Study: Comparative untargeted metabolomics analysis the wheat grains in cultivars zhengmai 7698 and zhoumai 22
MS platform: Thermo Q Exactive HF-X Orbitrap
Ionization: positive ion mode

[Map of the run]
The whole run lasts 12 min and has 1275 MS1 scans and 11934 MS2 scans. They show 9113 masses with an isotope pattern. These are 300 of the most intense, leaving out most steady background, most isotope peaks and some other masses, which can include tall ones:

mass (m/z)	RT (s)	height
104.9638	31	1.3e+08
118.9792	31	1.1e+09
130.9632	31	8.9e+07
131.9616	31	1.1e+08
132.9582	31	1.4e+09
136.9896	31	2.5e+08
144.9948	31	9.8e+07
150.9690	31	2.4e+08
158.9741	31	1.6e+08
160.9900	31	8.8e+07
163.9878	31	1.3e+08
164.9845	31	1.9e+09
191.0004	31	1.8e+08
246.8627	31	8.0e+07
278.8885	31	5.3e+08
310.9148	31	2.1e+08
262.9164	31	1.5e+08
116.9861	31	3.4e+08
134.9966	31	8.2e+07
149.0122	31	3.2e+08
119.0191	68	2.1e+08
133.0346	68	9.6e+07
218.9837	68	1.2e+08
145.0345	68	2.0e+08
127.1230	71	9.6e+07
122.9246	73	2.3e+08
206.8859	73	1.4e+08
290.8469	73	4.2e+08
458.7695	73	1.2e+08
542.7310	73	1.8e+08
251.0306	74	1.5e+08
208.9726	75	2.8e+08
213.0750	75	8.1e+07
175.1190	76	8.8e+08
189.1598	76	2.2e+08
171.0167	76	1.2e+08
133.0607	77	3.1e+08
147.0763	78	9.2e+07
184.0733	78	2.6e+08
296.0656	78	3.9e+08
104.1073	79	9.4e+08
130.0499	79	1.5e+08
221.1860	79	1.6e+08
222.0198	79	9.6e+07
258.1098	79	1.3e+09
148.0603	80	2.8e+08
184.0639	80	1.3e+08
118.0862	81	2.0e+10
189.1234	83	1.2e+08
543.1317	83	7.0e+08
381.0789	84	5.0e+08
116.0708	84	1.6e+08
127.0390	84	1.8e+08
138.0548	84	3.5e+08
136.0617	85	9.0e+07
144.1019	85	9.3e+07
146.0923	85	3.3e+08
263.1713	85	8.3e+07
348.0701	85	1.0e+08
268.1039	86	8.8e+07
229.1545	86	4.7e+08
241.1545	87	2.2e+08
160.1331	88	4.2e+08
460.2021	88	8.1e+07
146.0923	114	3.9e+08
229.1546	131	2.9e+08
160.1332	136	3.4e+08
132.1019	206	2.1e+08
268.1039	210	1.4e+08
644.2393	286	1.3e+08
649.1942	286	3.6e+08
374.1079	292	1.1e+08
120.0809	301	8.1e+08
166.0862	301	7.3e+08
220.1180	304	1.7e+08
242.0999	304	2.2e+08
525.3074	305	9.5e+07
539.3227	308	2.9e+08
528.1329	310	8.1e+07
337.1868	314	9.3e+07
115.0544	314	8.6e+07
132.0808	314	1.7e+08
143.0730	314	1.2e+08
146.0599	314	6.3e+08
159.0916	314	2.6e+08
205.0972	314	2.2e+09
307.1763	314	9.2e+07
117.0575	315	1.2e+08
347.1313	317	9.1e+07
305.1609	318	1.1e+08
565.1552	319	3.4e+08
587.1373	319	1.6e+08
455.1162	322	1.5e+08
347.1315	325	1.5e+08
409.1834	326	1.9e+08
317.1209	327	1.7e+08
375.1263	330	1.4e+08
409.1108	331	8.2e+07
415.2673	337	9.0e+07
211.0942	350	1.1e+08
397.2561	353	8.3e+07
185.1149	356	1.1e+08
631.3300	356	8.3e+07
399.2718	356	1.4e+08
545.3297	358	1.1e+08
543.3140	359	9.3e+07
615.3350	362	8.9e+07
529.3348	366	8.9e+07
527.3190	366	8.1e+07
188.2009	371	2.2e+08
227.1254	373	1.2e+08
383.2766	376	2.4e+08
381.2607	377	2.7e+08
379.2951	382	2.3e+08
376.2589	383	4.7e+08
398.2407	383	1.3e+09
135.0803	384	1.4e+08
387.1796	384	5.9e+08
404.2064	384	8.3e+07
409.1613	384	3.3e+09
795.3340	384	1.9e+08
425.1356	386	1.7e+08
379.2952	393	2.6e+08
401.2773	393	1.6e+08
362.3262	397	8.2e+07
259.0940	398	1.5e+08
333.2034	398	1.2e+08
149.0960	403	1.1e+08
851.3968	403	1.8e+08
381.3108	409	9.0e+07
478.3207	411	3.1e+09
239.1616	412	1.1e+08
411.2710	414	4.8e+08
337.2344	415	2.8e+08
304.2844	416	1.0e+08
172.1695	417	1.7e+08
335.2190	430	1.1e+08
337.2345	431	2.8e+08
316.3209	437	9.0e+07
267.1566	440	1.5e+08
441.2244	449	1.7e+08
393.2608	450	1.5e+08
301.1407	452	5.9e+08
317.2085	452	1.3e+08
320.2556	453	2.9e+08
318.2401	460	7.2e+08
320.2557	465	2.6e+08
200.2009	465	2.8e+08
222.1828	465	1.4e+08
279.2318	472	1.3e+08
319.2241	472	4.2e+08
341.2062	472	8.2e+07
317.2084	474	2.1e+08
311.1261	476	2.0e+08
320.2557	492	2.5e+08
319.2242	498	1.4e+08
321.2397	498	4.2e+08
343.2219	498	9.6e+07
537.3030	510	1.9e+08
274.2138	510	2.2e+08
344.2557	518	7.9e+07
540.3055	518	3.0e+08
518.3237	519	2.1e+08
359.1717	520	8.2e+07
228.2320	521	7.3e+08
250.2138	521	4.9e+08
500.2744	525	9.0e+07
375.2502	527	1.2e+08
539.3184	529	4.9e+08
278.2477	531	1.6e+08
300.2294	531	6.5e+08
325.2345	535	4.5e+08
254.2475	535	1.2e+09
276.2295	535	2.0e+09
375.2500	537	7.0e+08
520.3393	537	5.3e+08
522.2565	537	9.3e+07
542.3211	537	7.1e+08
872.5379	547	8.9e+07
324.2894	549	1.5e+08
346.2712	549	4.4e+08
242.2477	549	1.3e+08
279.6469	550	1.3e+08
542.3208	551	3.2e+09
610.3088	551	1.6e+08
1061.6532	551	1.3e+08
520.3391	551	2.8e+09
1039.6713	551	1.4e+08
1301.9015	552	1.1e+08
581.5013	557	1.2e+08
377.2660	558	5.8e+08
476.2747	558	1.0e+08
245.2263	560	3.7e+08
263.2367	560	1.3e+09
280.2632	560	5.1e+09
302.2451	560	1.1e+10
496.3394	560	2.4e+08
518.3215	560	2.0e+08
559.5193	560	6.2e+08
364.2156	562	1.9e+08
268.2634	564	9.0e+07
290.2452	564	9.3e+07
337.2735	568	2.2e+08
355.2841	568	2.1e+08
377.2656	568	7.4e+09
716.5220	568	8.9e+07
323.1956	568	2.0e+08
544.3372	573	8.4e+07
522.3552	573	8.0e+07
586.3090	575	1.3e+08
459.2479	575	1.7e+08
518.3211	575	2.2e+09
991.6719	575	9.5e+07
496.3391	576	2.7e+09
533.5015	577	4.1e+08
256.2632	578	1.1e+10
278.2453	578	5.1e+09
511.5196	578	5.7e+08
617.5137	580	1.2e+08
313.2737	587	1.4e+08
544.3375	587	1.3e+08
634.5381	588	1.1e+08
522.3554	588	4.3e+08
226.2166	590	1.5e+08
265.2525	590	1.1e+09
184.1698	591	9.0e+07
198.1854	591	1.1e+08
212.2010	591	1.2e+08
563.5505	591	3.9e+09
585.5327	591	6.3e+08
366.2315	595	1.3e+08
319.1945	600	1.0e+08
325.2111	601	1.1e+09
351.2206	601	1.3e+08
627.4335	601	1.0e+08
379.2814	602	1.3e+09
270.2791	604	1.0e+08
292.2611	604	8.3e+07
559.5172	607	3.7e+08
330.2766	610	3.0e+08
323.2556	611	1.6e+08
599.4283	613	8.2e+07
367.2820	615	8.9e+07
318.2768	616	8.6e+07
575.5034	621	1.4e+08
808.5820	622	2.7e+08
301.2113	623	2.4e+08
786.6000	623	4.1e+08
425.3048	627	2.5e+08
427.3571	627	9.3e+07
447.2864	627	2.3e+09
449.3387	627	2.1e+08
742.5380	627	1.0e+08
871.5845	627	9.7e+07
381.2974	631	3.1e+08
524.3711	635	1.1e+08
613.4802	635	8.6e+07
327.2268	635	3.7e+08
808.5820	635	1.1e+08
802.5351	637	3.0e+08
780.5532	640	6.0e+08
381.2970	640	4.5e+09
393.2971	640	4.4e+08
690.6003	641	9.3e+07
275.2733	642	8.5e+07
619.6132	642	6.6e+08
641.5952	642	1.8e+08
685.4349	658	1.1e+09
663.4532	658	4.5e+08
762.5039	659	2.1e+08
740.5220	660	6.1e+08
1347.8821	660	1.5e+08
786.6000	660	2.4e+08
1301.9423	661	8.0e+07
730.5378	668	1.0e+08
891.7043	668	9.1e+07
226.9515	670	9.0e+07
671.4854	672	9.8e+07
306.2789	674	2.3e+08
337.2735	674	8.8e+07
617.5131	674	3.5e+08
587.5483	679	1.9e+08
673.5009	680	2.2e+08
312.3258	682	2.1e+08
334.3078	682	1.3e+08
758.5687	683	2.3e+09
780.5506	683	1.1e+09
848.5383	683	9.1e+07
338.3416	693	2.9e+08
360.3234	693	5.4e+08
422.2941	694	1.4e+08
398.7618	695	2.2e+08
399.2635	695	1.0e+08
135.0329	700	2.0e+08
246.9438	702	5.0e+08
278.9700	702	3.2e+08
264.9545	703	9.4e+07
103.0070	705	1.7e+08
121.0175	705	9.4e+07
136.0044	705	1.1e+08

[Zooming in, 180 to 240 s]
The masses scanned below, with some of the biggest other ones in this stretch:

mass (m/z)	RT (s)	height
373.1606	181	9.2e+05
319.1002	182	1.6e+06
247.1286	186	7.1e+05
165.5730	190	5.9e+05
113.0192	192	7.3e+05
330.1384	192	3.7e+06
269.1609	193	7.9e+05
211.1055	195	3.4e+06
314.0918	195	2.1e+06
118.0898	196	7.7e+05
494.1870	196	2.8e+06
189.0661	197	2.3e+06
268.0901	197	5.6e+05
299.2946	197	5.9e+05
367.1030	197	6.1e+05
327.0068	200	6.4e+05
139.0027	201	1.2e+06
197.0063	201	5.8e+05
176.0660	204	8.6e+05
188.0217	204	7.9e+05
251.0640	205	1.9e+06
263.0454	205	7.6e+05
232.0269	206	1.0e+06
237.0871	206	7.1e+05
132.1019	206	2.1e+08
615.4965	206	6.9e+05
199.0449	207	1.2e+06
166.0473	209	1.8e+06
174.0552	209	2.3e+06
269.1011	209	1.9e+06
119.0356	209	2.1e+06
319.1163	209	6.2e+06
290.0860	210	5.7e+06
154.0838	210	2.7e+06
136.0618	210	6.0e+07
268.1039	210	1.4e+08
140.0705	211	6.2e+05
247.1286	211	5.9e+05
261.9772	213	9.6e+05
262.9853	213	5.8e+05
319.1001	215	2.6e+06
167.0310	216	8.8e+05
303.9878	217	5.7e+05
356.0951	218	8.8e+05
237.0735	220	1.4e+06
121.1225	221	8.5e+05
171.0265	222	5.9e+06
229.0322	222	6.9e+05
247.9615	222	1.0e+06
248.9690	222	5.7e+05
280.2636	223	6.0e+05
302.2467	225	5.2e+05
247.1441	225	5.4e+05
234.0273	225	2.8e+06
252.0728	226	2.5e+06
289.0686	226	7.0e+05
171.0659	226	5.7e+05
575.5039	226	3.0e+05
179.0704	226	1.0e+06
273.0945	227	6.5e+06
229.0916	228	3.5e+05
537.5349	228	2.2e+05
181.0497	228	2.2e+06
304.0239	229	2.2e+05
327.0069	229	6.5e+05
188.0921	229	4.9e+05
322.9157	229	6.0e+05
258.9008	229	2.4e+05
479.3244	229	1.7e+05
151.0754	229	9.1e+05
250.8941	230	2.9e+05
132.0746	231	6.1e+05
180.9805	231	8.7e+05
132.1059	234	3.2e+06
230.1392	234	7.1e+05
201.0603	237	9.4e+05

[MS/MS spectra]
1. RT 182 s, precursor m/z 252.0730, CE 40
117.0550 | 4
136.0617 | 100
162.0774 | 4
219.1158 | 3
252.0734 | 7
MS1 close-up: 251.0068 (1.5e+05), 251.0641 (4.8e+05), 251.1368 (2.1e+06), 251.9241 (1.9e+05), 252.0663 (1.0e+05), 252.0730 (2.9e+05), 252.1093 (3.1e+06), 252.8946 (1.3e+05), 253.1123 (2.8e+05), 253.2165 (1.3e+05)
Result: C9H10N5O4+; most likely C9H9N5O4 as [M+H]+. No structure assigned.
Chance of each structure for C9H9N5O4 [M+H]+:
- 0.43 2-(6-aminopurin-9-yl)butanedioic acid, Nc1ncnc2c1ncn2C(CC(=O)O)C(=O)O
- 0.33 2-(9H-purin-6-ylamino)butanedioic acid, O=C(O)CC(Nc1ncnc2[nH]cnc12)C(=O)O
- 0.24 none of these
Peak formulas, by exact mass:
- 162.0774: C7H8N5+ (C2H2O4 lost)
- 252.0734: C9H10N5O4+ (precursor)

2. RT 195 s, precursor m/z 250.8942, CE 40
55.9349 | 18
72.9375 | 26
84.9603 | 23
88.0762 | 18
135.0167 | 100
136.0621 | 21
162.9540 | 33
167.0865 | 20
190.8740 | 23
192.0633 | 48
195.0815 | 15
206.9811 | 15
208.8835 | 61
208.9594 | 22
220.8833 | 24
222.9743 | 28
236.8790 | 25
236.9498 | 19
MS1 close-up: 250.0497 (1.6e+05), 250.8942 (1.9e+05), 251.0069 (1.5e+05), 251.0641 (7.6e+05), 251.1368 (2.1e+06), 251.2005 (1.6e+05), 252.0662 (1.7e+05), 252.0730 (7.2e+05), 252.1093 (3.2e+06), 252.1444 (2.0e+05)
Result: Reads as inorganic or metal-containing ion. The spectrum may be mixed.

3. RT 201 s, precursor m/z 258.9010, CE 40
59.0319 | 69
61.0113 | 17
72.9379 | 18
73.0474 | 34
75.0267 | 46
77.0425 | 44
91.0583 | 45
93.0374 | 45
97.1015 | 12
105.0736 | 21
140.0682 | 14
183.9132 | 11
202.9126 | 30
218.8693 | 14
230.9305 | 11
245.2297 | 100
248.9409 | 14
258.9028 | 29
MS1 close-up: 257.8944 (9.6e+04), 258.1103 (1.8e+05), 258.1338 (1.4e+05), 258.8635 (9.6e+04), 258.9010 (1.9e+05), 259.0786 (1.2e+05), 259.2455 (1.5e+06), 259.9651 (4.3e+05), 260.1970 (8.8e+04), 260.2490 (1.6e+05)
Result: Unknown. The spectrum may be mixed.

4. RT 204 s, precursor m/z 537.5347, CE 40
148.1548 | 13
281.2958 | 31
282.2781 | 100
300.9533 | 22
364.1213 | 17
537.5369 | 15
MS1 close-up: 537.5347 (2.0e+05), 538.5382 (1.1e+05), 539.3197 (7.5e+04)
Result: Best ion formula, uncertain: C34H69N2O2+.

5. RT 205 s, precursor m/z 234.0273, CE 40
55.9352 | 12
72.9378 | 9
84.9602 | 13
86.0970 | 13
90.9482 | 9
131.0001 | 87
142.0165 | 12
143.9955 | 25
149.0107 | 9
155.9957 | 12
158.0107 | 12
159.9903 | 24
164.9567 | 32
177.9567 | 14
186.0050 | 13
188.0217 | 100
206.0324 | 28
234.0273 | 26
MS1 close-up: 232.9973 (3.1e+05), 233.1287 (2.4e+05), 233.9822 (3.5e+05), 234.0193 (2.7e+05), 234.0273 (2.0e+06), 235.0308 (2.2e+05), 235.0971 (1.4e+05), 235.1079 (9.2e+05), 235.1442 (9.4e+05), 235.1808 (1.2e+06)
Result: Probably not a sample metabolite as such: nickel adduct ion, NiC7H14NO4+.

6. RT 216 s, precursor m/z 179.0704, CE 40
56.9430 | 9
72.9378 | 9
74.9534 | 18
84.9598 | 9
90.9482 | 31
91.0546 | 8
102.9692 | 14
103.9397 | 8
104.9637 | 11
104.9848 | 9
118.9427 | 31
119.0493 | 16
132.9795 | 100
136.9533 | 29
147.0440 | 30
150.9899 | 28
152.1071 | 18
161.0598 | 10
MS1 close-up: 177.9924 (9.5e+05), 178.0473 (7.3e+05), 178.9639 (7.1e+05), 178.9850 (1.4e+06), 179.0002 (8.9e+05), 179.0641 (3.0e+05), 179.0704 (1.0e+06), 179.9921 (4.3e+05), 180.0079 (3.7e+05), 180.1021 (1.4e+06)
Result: Best ion formula, uncertain: C10H11O3+. This spectrum alone may not be enough to confirm it. Some main peaks are unassigned, so the spectrum may be mixed. The spectrum may be mixed.

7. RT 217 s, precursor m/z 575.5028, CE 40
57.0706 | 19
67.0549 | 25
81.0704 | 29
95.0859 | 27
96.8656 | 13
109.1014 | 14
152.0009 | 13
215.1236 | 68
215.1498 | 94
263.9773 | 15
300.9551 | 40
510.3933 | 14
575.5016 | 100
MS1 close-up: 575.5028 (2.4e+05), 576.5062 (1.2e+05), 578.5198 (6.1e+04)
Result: By mass alone: 109.1014 C8H13+, 95.0859 C7H11+, 81.0704 C6H9+, 67.0549 C5H7+, 57.0706 C4H9+.

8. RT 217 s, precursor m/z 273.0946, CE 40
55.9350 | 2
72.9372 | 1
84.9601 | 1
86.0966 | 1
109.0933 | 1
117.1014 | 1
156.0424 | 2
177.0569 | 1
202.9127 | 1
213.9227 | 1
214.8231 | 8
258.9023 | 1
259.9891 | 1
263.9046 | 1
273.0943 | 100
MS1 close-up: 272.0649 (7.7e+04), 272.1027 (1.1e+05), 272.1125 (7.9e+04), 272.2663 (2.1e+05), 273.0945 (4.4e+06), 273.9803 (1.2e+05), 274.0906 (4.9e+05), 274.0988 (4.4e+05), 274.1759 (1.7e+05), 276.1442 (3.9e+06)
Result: Reads as inorganic or metal-containing ion. This scan alone may not settle the call.

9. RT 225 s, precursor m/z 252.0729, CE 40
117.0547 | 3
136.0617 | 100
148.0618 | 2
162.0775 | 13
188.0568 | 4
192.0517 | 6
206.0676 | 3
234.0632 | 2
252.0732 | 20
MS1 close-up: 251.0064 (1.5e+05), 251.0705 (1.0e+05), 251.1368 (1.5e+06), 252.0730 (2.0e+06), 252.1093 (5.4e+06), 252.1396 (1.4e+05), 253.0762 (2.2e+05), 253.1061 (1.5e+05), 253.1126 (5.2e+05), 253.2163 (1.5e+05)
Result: C9H10N5O4+; most likely C9H9N5O4 as [M+H]+. No structure assigned.
Chance of each structure for C9H9N5O4 [M+H]+:
- 0.43 2-(6-aminopurin-9-yl)butanedioic acid, Nc1ncnc2c1ncn2C(CC(=O)O)C(=O)O
- 0.33 2-(9H-purin-6-ylamino)butanedioic acid, O=C(O)CC(Nc1ncnc2[nH]cnc12)C(=O)O
- 0.24 none of these
Peak formulas, by exact mass:
- 162.0775: C7H8N5+ (C2H2O4 lost)
- 192.0517: C7H6N5O2+ (C2H4O2 lost)
- 252.0732: C9H10N5O4+ (precursor)

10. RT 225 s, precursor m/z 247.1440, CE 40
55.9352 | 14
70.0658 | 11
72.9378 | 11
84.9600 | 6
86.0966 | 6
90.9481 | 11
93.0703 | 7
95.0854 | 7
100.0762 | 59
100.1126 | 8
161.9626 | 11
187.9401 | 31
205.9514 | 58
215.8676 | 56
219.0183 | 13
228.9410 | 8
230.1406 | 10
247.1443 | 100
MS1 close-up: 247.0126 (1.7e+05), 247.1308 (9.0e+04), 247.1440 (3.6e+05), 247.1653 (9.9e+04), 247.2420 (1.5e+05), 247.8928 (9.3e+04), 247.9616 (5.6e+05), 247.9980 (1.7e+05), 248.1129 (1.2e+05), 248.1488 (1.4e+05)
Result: By mass alone: 100.1126 C6H14N+, 100.0762 C5H10NO+, 95.0854 C7H11+, 93.0703 C7H9+, 86.0966 C5H12N+, 70.0658 C4H8N+. The spectrum may be mixed.

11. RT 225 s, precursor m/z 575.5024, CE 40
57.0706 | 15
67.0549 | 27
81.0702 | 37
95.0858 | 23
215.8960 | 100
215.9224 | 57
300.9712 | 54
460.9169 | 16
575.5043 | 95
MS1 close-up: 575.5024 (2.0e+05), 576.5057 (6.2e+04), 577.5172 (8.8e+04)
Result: By mass alone: 95.0858 C7H11+, 81.0702 C6H9+, 67.0549 C5H7+, 57.0706 C4H9+.

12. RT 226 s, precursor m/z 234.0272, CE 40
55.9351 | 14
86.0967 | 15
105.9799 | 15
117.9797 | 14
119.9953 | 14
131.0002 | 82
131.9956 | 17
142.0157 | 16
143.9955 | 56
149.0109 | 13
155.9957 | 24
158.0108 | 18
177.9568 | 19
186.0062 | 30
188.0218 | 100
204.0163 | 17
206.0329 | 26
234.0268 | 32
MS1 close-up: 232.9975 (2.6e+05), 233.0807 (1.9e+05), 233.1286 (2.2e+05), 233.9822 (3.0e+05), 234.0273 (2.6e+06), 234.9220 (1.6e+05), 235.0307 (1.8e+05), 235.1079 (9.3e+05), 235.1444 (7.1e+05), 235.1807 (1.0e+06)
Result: Probably not a sample metabolite as such: nickel adduct ion, NiC7H14NO4+.

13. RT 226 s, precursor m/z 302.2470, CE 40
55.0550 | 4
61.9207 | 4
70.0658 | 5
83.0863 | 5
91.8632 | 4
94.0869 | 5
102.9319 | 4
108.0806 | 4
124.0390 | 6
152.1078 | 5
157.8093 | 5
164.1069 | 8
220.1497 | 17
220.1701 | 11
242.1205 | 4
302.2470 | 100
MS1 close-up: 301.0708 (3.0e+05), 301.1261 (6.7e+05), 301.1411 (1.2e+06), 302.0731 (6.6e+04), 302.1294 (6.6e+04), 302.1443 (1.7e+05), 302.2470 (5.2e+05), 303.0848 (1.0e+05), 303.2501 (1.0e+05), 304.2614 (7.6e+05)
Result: Best ion formula, uncertain: C20H32NO+. This scan alone may not settle the call.

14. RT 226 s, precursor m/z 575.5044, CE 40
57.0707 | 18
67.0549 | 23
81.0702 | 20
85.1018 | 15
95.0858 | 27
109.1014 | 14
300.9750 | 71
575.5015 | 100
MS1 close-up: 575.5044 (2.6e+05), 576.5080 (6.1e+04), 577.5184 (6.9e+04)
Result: By mass alone: 109.1014 C8H13+, 95.0858 C7H11+, 85.1018 C6H13+, 81.0702 C6H9+, 67.0549 C5H7+, 57.0707 C4H9+.

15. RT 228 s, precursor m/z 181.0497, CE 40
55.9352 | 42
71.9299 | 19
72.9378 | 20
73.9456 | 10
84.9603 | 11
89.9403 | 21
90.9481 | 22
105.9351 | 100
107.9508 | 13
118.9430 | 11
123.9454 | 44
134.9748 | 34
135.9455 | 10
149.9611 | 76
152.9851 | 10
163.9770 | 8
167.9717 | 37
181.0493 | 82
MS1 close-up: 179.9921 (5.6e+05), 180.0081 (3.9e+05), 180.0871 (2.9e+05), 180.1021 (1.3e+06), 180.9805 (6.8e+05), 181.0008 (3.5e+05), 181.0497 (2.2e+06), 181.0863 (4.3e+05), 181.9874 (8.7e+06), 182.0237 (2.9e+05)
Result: Composition C9H9O4+; not identified further. Possibly formed in the source. Some main peaks are unassigned, so the spectrum may be mixed. The spectrum may be mixed.

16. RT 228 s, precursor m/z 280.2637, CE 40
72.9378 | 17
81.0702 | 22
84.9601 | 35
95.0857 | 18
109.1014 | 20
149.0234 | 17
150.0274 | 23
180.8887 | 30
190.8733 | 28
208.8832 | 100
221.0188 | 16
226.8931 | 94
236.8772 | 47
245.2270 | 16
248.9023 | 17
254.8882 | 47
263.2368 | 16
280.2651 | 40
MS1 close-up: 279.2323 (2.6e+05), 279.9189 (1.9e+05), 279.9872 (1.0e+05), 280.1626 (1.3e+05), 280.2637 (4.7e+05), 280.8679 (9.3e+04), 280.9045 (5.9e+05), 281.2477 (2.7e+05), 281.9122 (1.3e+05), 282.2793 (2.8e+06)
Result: Best ion formula, uncertain: C18H34NO+. This spectrum alone may not be enough to confirm it. Some main peaks are unassigned, so the spectrum may be mixed. The spectrum may be mixed.

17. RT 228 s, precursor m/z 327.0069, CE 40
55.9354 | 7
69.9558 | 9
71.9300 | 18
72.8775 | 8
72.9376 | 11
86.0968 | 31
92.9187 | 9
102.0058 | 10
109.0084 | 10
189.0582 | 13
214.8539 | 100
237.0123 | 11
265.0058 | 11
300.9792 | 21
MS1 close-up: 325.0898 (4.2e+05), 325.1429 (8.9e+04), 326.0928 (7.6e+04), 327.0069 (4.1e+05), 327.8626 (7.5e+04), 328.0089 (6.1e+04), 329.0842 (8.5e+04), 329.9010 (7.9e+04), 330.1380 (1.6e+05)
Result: Reads as inorganic or metal-containing ion.

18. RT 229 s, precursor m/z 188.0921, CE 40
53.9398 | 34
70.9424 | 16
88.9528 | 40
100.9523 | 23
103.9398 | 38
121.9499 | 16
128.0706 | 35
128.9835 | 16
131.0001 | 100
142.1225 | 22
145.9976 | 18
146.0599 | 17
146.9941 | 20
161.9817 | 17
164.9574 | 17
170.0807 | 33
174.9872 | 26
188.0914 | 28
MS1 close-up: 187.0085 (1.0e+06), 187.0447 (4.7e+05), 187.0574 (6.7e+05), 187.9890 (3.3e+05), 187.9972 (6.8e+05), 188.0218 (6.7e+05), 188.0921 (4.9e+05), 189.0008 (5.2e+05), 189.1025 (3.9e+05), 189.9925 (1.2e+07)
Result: Best ion formula, uncertain: C8H14NO4+. Some main peaks are unassigned, so the spectrum may be mixed. The spectrum may be mixed.

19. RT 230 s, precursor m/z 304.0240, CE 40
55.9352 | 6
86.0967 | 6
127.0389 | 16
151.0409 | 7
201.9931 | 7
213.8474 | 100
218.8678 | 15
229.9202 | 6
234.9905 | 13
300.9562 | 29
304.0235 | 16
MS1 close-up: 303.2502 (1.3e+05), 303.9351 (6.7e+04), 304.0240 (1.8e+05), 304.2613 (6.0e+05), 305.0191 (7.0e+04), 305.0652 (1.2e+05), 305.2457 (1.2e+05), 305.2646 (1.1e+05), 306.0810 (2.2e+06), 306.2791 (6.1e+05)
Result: Reads as inorganic or metal-containing ion. The spectrum may be mixed.

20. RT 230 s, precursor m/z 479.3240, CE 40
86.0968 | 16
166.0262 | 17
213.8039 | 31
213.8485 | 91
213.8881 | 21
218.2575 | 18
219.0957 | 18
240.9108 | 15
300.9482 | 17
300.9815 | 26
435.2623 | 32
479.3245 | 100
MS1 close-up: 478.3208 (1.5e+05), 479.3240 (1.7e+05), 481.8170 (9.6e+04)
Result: Best ion formula, uncertain: C33H40N3+. The selected precursor is its M+1 isotope peak.

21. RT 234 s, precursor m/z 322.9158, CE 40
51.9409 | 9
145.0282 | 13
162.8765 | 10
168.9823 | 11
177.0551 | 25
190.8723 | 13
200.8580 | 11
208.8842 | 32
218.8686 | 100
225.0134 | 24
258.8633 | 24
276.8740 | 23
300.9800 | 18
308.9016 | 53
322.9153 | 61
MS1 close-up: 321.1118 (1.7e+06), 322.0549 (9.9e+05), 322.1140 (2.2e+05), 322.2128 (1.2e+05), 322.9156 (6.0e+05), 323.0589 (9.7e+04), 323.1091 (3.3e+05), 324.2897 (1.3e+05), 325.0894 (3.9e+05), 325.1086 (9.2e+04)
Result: Reads as inorganic or metal-containing ion.

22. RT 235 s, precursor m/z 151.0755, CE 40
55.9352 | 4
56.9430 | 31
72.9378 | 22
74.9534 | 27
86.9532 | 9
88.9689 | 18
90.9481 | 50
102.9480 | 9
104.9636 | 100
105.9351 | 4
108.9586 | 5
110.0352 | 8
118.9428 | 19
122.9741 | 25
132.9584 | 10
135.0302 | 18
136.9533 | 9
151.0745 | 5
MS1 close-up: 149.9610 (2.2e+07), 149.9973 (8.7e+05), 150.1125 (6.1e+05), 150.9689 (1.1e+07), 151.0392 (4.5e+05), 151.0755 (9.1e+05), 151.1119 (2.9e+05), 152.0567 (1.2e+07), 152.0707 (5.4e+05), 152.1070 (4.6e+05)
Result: Reads as inorganic or metal-containing ion. The spectrum may be mixed.

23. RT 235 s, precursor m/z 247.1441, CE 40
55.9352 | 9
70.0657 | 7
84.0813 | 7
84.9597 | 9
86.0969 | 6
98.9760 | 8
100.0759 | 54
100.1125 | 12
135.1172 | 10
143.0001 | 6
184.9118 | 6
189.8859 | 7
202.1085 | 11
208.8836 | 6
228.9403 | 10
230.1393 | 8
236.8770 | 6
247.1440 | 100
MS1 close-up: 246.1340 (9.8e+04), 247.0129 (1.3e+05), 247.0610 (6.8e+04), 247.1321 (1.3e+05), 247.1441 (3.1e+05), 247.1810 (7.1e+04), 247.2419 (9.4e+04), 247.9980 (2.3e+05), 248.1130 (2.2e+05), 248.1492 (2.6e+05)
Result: By mass alone: 135.1172 C10H15+, 100.1125 C6H14N+, 100.0759 C5H10NO+, 86.0969 C5H12N+, 84.0813 C5H10N+, 70.0657 C4H8N+. The spectrum may be mixed.

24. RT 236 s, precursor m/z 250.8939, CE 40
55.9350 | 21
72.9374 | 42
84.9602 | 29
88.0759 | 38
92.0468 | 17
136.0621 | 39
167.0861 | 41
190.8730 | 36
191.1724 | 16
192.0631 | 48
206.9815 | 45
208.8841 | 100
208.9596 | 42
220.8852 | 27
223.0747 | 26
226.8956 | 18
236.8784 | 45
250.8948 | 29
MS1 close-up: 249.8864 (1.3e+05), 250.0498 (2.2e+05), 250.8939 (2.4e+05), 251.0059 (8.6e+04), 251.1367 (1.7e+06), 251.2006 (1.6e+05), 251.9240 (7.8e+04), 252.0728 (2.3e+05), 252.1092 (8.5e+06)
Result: Reads as inorganic or metal-containing ion. The spectrum may be mixed.

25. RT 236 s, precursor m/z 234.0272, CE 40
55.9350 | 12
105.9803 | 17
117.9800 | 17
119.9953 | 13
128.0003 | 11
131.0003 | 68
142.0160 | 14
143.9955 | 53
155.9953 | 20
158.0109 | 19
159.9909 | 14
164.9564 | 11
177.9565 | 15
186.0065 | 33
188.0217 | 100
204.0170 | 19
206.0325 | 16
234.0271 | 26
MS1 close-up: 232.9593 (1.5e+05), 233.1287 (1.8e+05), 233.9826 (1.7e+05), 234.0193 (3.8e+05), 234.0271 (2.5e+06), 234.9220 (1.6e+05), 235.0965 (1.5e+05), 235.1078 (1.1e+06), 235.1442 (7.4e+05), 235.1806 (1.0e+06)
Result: Probably not a sample metabolite as such: nickel adduct ion, NiC7H14NO4+.

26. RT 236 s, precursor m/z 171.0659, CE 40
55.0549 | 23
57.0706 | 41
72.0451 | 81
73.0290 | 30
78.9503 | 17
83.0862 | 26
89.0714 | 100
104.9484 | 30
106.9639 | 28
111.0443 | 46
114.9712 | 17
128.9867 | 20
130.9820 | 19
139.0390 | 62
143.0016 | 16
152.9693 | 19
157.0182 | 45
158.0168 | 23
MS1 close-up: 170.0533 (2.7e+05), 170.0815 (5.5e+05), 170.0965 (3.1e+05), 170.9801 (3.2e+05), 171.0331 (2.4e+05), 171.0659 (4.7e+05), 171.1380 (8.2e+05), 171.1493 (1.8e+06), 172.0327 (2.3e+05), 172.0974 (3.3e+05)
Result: Mass differences fit CH4O to 139.0390, C2H4O2 to 111.0443. By mass alone: 139.0390 C7H7O3+, 111.0443 C6H7O2+, 89.0714 C3H9N2O+, 83.0862 C6H11+, 73.0290 C3H5O2+, 57.0706 C4H9+, 55.0549 C4H7+. The spectrum may be mixed.

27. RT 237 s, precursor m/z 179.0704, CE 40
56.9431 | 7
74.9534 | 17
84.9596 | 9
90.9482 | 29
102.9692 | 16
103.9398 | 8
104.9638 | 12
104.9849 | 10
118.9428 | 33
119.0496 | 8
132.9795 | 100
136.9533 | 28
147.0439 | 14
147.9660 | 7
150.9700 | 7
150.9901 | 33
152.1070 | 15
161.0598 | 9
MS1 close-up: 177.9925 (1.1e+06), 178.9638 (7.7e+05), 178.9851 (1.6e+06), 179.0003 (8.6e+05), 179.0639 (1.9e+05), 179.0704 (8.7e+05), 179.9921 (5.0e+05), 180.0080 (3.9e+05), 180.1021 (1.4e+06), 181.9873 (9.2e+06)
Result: Best ion formula, uncertain: C10H11O3+. This spectrum alone may not be enough to confirm it. Some main peaks are unassigned, so the spectrum may be mixed. The spectrum may be mixed.

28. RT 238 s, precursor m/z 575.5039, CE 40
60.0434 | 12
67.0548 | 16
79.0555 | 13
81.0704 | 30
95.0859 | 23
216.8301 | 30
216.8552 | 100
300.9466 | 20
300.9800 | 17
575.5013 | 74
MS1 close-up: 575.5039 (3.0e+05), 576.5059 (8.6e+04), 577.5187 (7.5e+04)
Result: By mass alone: 95.0859 C7H11+, 81.0704 C6H9+, 67.0548 C5H7+.

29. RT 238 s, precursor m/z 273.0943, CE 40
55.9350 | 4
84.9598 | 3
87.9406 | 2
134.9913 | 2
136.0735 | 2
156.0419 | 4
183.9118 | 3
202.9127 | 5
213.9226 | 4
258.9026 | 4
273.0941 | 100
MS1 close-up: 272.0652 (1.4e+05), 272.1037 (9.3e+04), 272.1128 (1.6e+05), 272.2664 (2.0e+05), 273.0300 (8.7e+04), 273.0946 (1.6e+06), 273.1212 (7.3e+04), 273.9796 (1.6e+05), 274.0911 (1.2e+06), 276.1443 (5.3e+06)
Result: Reads as inorganic or metal-containing ion.

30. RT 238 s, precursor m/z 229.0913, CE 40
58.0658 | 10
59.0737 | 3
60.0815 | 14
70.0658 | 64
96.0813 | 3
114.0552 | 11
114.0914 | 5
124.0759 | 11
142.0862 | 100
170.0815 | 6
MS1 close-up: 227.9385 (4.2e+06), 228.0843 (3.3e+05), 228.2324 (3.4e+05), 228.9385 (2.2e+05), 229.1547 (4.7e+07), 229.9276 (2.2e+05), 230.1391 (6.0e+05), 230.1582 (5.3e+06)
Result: No confident match or formula. The spectrum may be mixed.

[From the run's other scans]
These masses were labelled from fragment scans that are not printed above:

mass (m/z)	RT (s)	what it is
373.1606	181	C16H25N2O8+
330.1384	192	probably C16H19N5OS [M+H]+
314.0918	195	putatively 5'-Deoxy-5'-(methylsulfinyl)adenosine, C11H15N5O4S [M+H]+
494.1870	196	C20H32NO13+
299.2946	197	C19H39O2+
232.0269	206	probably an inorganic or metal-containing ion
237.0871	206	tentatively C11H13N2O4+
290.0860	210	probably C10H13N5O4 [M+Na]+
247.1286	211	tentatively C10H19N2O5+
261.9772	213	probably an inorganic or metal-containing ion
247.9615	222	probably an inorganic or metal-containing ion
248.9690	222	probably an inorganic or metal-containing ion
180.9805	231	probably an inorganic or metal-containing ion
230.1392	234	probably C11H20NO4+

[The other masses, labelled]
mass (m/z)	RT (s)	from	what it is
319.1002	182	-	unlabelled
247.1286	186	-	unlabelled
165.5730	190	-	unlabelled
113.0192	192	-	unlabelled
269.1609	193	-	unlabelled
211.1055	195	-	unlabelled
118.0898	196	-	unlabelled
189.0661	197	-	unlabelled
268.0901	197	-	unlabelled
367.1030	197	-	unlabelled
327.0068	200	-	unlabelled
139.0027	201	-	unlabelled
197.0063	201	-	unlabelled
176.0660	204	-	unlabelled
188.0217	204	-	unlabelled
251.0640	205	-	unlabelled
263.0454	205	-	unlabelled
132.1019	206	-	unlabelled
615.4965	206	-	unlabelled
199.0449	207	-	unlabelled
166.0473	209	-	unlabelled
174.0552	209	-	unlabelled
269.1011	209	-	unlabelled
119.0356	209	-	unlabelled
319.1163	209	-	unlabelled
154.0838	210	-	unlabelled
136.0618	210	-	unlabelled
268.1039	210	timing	probably [M+H]+ of the molecule that gives 290.0860 (C10H13N5O4)
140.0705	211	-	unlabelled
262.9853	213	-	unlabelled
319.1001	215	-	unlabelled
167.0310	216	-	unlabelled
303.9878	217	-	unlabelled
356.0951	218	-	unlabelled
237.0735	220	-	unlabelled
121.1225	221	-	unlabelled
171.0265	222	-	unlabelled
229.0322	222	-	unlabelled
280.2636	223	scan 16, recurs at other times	tentatively C18H34NO+ (the spectrum may be mixed) (perhaps background, or a peak's tail)
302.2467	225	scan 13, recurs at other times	tentatively C20H32NO+ (perhaps background, or a peak's tail)
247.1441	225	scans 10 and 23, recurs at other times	unlabelled (perhaps background, or a peak's tail)
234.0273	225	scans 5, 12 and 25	probably a nickel adduct ion
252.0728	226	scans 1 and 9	probably C9H9N5O4 [M+H]+
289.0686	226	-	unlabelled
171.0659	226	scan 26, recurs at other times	unlabelled (perhaps background, or a peak's tail)
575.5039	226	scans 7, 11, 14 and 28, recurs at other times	unlabelled (perhaps background, or a peak's tail)
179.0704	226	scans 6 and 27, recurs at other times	tentatively C10H11O3+ (the spectrum may be mixed) (perhaps background, or a peak's tail)
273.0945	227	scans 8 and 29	probably an inorganic or metal-containing ion
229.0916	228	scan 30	unlabelled
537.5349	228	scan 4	tentatively C34H69N2O2+
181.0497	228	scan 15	probably C9H9O4+ (the spectrum may be mixed)
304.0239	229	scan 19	probably an inorganic or metal-containing ion
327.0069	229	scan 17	probably an inorganic or metal-containing ion
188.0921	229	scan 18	tentatively C8H14NO4+ (the spectrum may be mixed)
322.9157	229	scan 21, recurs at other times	probably an inorganic or metal-containing ion (perhaps background, or a peak's tail)
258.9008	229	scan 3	unlabelled
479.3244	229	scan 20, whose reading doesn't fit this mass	unlabelled
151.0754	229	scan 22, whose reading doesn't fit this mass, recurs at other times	unlabelled (perhaps background, or a peak's tail)
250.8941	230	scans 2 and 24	probably an inorganic or metal-containing ion
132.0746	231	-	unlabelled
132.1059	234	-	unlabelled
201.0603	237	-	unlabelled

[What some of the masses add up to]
- At 210 s, 2 masses probably come from one molecule, C10H13N5O4: 290.0860 [M+Na]+ and 268.1039 [M+H]+.